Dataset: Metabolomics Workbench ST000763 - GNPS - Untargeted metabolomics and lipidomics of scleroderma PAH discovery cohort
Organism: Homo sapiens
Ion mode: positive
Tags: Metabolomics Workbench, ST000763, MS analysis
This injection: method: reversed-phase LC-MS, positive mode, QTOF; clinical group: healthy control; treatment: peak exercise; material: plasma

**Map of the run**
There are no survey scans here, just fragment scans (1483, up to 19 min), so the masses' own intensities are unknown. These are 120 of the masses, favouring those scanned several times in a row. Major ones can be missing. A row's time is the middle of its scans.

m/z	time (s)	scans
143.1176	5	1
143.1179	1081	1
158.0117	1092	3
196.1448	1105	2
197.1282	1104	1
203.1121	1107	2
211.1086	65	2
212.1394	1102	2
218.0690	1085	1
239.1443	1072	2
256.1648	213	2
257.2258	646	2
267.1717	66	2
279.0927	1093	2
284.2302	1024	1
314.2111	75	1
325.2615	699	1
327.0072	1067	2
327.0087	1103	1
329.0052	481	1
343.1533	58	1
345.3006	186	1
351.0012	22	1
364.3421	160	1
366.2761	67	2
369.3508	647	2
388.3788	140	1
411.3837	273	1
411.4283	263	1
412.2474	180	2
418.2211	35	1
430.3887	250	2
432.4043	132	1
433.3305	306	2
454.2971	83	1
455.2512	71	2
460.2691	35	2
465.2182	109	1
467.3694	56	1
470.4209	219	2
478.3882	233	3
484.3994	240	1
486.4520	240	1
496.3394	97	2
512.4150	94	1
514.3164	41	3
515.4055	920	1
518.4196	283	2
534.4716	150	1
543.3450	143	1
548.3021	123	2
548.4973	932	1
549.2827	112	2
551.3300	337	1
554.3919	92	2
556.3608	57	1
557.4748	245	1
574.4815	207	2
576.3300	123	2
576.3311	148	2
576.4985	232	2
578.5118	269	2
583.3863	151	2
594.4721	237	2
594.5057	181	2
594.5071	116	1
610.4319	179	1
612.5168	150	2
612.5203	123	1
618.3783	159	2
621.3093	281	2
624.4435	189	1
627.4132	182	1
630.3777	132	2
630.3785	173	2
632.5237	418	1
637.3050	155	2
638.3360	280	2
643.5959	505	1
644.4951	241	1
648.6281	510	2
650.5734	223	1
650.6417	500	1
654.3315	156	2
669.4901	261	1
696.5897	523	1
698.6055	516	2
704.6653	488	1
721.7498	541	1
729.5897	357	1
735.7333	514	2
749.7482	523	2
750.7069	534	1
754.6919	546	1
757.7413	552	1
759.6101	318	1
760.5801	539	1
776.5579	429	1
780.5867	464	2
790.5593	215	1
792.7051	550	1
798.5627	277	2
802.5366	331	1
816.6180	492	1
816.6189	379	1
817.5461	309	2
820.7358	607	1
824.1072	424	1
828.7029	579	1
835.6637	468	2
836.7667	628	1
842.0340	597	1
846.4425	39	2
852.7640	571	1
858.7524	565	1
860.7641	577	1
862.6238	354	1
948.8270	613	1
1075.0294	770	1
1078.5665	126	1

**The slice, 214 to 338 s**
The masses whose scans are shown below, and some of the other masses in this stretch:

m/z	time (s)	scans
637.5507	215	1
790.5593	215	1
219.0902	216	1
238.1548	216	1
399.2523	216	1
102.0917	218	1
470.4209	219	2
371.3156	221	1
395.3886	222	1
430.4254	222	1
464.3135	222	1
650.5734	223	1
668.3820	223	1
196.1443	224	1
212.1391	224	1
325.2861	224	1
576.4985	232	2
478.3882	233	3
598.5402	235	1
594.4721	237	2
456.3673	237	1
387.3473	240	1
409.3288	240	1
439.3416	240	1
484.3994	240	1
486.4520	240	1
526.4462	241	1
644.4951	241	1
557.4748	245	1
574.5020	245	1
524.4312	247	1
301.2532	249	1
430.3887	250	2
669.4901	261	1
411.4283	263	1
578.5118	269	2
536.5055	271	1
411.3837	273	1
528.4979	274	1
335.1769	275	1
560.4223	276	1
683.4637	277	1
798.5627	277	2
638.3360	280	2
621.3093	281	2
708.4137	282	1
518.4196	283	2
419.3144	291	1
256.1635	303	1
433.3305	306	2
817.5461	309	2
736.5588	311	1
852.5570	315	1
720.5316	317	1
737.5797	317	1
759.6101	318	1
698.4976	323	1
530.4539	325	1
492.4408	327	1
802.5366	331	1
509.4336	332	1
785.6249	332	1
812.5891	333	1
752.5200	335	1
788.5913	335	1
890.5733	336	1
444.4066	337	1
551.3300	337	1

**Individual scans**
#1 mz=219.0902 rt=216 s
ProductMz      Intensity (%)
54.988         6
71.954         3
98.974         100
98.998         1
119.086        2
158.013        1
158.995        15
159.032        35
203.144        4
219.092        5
Likely metal adduct ion.

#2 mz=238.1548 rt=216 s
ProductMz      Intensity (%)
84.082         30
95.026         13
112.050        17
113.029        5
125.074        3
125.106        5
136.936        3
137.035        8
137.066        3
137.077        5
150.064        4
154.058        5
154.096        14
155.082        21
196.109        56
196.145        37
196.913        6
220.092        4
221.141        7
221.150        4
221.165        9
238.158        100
Neutral losses: C2H2O to 196.145, C3H6 to 196.109. By mass alone: 155.082 C7H11N2O2+. No formula scored well. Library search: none.

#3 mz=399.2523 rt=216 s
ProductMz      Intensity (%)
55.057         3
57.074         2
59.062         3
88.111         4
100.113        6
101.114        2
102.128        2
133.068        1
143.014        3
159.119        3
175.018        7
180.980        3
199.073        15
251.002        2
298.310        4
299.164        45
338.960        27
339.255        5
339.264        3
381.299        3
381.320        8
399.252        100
By mass alone: 100.113 C6H14N+, 88.111 C5H14N+. No formula scored well. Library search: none.

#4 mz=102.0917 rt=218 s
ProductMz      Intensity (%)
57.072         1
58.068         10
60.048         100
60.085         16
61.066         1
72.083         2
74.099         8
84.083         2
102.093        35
Tentative composition C5H12NO+.

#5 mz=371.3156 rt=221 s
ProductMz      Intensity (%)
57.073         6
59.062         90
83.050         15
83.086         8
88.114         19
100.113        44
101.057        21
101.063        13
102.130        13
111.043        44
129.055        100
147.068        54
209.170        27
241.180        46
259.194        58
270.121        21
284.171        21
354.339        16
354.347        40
Composition C22H43O4+; not identified further. A better scan would help confirm this.

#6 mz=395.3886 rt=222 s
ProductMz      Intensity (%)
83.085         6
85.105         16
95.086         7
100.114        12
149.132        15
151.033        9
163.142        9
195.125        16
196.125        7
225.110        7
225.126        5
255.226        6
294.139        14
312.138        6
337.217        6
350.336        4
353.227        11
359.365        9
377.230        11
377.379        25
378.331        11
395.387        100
Tentative composition C26H51O2+.

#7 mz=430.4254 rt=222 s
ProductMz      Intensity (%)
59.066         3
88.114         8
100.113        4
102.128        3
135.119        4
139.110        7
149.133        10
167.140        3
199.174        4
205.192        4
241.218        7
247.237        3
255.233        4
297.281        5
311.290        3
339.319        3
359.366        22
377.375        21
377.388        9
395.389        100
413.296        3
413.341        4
C26H56NO3+; most likely C26H52O3 as [M+NH4]+. No structure assigned. A better scan would help confirm this.
Peaks: 149.133 C11H17+ | 359.366 C26H47+ | 395.389 C26H51O2+
Possible structures for C26H52O3 [M+NH4]+ (probability): 0.05 18-hydroxyhexacosanoic acid, CCCCCCCCC(O)CCCCCCCCCCCCCCCCC(=O)O | 0.04 17-hydroxyhexacosanoic acid, CCCCCCCCCC(O)CCCCCCCCCCCCCCCC(=O)O | 0.04 16-hydroxyhexacosanoic acid, CCCCCCCCCCC(O)CCCCCCCCCCCCCCC(=O)O | 0.04 20-hydroxyhexacosanoic acid, CCCCCCC(O)CCCCCCCCCCCCCCCCCCC(=O)O | 0.04 9-hydroxyhexacosanoic acid, CCCCCCCCCCCCCCCCCC(O)CCCCCCCC(=O)O | 0.79 something else

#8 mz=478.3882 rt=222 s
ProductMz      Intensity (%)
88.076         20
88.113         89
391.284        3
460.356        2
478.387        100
Tentative composition C29H52NO4+. Class: Steroids and steroid derivatives. A better scan would help confirm this.
Peaks: 88.076 C4H10NO+ | 88.113 C5H14N+ | 478.387 precursor

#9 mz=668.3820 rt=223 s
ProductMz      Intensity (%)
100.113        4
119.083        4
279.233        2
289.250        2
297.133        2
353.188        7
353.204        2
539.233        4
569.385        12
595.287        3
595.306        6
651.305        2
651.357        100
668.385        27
Neutral losses: NH3 to 651.357. No formula scored well. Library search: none.

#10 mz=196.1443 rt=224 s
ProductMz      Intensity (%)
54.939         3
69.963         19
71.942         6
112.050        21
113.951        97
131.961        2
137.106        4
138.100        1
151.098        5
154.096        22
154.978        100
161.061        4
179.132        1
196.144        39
Tentative composition C10H18N3O+. Another ion of the same compound would help confirm this. Some main peaks are unassigned, so the spectrum may be mixed.

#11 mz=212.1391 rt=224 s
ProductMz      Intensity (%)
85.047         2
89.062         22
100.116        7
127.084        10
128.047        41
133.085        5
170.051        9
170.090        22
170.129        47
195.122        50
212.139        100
Neutral losses: C2H2O to 170.129. By mass alone: 170.129 C8H16N3O+. No formula scored well. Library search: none.

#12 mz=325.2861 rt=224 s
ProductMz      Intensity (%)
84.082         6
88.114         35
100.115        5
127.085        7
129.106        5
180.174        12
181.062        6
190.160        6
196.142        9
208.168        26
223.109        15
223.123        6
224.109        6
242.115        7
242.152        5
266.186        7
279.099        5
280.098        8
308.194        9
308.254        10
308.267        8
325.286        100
Tentative composition C19H37N2O2+. A better scan would help confirm this.

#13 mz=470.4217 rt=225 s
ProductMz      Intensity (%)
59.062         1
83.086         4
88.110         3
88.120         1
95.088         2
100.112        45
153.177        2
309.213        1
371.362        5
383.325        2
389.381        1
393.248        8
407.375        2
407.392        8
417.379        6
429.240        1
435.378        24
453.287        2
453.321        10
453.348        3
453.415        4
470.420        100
Composition C28H56NO4+; not identified further. A better scan would help confirm this.

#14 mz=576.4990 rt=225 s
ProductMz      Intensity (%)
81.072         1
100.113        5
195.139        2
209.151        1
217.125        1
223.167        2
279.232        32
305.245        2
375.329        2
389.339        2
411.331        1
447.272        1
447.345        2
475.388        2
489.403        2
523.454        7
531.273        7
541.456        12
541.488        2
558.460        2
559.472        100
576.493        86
Tentative formulas, best first: C36H66NO4+, score 0.57. If right, neutral C36H62O4, [M+NH4]+. Under C36H66NO4+: assigned ions: 559.472 C36H63O4+, 523.454 C36H59O2+, 279.232 C18H31O2+. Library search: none.

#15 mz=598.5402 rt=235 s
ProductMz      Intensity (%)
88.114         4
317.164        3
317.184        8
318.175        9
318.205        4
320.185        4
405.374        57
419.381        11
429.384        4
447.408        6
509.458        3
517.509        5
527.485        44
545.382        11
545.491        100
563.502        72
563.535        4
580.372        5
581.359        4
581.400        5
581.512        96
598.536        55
Tentative formulas, best first: C36H72NO5+, score 0.96. If right, neutral C36H68O5, [M+NH4]+. Under C36H72NO5+: fragment formulas: 581.512 C36H69O5+, 563.502 C36H67O4+, 545.491 C36H65O3+, 527.485 C36H63O2+. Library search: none.

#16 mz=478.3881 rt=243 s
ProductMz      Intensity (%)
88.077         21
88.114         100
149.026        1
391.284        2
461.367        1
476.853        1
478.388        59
Tentative composition C29H52NO4+. A better scan would help confirm this.

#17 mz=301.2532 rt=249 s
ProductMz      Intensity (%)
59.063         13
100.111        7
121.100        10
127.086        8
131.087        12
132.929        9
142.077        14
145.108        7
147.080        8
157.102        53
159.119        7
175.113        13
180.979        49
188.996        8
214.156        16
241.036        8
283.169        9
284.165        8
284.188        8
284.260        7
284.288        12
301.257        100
By mass alone: 157.102 C12H13+, 100.111 C6H14N+. No formula scored well. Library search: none.

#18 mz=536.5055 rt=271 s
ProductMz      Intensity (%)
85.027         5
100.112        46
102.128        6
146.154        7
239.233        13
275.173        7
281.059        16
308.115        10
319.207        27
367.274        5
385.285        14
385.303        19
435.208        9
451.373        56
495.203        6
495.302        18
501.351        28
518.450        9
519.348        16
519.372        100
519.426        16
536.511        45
By mass alone: 146.154 C8H20NO+, 102.128 C6H16N+, 100.112 C6H14N+. No formula scored well. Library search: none.

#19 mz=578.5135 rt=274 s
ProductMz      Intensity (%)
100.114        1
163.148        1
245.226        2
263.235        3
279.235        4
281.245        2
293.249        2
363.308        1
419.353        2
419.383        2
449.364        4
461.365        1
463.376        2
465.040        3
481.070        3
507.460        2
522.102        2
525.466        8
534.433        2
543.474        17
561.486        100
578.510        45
C36H68NO4+; most likely C36H64O4 as [M+NH4]+. No structure assigned. Class: Fatty Acyls. A better scan would help confirm this.
Peaks: 525.466 C36H61O2+ | 561.486 C36H65O4+ | 578.510 precursor

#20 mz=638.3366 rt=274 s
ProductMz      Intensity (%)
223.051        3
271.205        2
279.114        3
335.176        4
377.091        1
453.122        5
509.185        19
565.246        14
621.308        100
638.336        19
Tentative composition C33H54NO7P2+.
Peaks: 453.122 C21H27O7P2+ | 509.185 C25H35O7P2+ | 565.246 C29H43O7P2+ | 621.308 C33H51O7P2+ | 638.336 precursor
Possible structures for C33H50O7P2 [M+NH4]+ (probability): 0.39 CC(C)(C)c1ccc(OP2OCC3(CO2)COP(=O)(Oc2ccc(C(C)(C)C)cc2C(C)(C)C)OC3)c(C(C)(C)C)c1 | 0.61 something else

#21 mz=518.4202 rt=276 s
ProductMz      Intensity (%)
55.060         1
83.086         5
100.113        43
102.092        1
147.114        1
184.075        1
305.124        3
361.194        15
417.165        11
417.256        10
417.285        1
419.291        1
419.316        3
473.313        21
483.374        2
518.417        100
By mass alone: 100.113 C6H14N+, 83.086 C6H11+. No formula scored well. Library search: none.

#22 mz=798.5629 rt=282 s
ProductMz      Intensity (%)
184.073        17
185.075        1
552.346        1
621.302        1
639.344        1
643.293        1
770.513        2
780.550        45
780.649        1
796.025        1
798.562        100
Tentative composition C44H81NO9P+. A better scan would help confirm this.

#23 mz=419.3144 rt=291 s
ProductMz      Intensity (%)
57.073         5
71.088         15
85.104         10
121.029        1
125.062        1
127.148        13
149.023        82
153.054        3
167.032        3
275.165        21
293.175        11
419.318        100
[M+H]+ of C26H42O4; probably Diisononyl phthalate, CC(C)CCCCCCOC(=O)c1ccccc1C(=O)OCCCCCCC(C)C or a near isomer. Class: Benzene and substituted derivatives.
Peaks: 127.148 C9H19+ | 149.023 C8H5O3+ | 275.165 C17H23O3+ | 293.175 C17H25O4+ | 419.318 precursor

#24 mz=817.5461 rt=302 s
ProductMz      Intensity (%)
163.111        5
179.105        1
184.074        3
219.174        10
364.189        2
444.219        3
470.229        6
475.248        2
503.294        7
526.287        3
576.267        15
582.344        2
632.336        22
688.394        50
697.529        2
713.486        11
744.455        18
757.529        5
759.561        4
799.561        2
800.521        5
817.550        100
Tentative composition C48H73N4O7+. A better scan would help confirm this.
Peaks: 163.111 C11H15O+ | 219.174 C15H23O+ | 444.219 C28H30NO4+ | 470.229 C25H32N3O6+ | 475.248 C30H35O5+ | 503.294 C31H39N2O4+ | 582.344 C34H48NO7+ | 632.336 C36H46N3O7+ | 688.394 C40H54N3O7+ | 744.455 C44H62N3O7+ | 757.529 C46H69N4O5+ | 800.521 C48H70N3O7+ | 817.550 precursor

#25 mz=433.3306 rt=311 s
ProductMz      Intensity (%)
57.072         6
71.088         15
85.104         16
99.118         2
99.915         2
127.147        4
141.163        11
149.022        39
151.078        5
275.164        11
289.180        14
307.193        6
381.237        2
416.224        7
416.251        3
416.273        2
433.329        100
Composition C27H45O4+; not identified further. A better scan would help confirm this.

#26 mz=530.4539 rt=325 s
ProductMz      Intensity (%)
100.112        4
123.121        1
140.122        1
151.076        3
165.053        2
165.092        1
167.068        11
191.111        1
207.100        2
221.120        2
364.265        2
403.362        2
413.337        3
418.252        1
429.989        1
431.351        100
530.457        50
Composition C34H60NO3+; not identified further.
Peaks: 100.112 C6H14N+ | 431.351 C28H47O3+ | 530.457 precursor

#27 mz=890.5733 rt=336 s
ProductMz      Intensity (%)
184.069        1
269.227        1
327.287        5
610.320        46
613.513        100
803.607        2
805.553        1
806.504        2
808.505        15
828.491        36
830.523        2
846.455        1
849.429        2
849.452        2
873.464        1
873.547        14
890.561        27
Lipid PI 37:4 (C46H81O13P, [M+NH4]+); chains and positions are not fixed.
Peaks: 873.547 C46H82O13P+

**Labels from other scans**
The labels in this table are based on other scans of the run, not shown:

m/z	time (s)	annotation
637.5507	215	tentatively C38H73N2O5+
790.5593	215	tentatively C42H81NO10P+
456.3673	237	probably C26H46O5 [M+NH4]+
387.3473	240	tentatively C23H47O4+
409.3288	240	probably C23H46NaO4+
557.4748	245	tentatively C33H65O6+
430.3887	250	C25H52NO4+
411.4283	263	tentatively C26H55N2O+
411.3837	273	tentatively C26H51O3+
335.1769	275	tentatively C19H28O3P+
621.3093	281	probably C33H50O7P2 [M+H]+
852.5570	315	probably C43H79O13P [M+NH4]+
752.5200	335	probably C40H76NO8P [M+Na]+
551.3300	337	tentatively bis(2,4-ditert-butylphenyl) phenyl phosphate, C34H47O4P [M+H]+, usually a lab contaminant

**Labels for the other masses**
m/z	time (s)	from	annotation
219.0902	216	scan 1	probably a metal adduct ion
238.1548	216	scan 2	no label
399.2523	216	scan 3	no label
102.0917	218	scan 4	tentatively C5H12NO+
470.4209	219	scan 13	probably C28H56NO4+
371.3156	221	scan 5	probably C22H43O4+
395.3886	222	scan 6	tentatively C26H51O2+
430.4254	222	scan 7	probably C26H52O3 [M+NH4]+
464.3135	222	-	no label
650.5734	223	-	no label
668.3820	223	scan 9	no label
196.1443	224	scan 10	tentatively C10H18N3O+ (the spectrum may be mixed)
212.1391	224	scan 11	no label
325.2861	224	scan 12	tentatively C19H37N2O2+
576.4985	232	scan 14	no label
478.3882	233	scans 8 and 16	tentatively C29H52NO4+
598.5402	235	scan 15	no label
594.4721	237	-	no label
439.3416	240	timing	probably [M+H]+ of the molecule that gives 456.3673 (C26H46O5)
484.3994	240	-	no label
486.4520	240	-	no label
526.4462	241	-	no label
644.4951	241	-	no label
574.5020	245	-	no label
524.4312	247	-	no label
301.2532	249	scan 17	no label
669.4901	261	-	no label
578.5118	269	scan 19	probably C36H64O4 [M+NH4]+
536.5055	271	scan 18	no label
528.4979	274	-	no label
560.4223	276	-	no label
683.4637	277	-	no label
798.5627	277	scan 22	tentatively C44H81NO9P+
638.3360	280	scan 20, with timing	probably [M+NH4]+ of the molecule that gives 621.3093 (C33H50O7P2)
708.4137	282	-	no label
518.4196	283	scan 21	no label
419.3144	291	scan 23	likely Diisononyl phthalate or an isomer, C26H42O4 [M+H]+, usually a lab contaminant
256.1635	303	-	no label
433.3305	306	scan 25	probably C27H45O4+
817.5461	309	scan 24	tentatively C48H73N4O7+
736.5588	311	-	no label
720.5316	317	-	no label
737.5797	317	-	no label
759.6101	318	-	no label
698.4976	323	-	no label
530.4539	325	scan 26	C34H60NO3+
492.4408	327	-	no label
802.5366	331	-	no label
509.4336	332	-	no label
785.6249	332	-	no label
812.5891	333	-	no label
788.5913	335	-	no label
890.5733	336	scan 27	PI 37:4, C46H81O13P [M+NH4]+
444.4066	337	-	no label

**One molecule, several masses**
- At 237 s, 2 masses probably come from one molecule, C26H46O5: 456.3673 [M+NH4]+ and 439.3416 [M+H]+.
- At 281 s, 2 masses probably come from one molecule, C33H50O7P2: 621.3093 [M+H]+ and 638.3360 [M+NH4]+.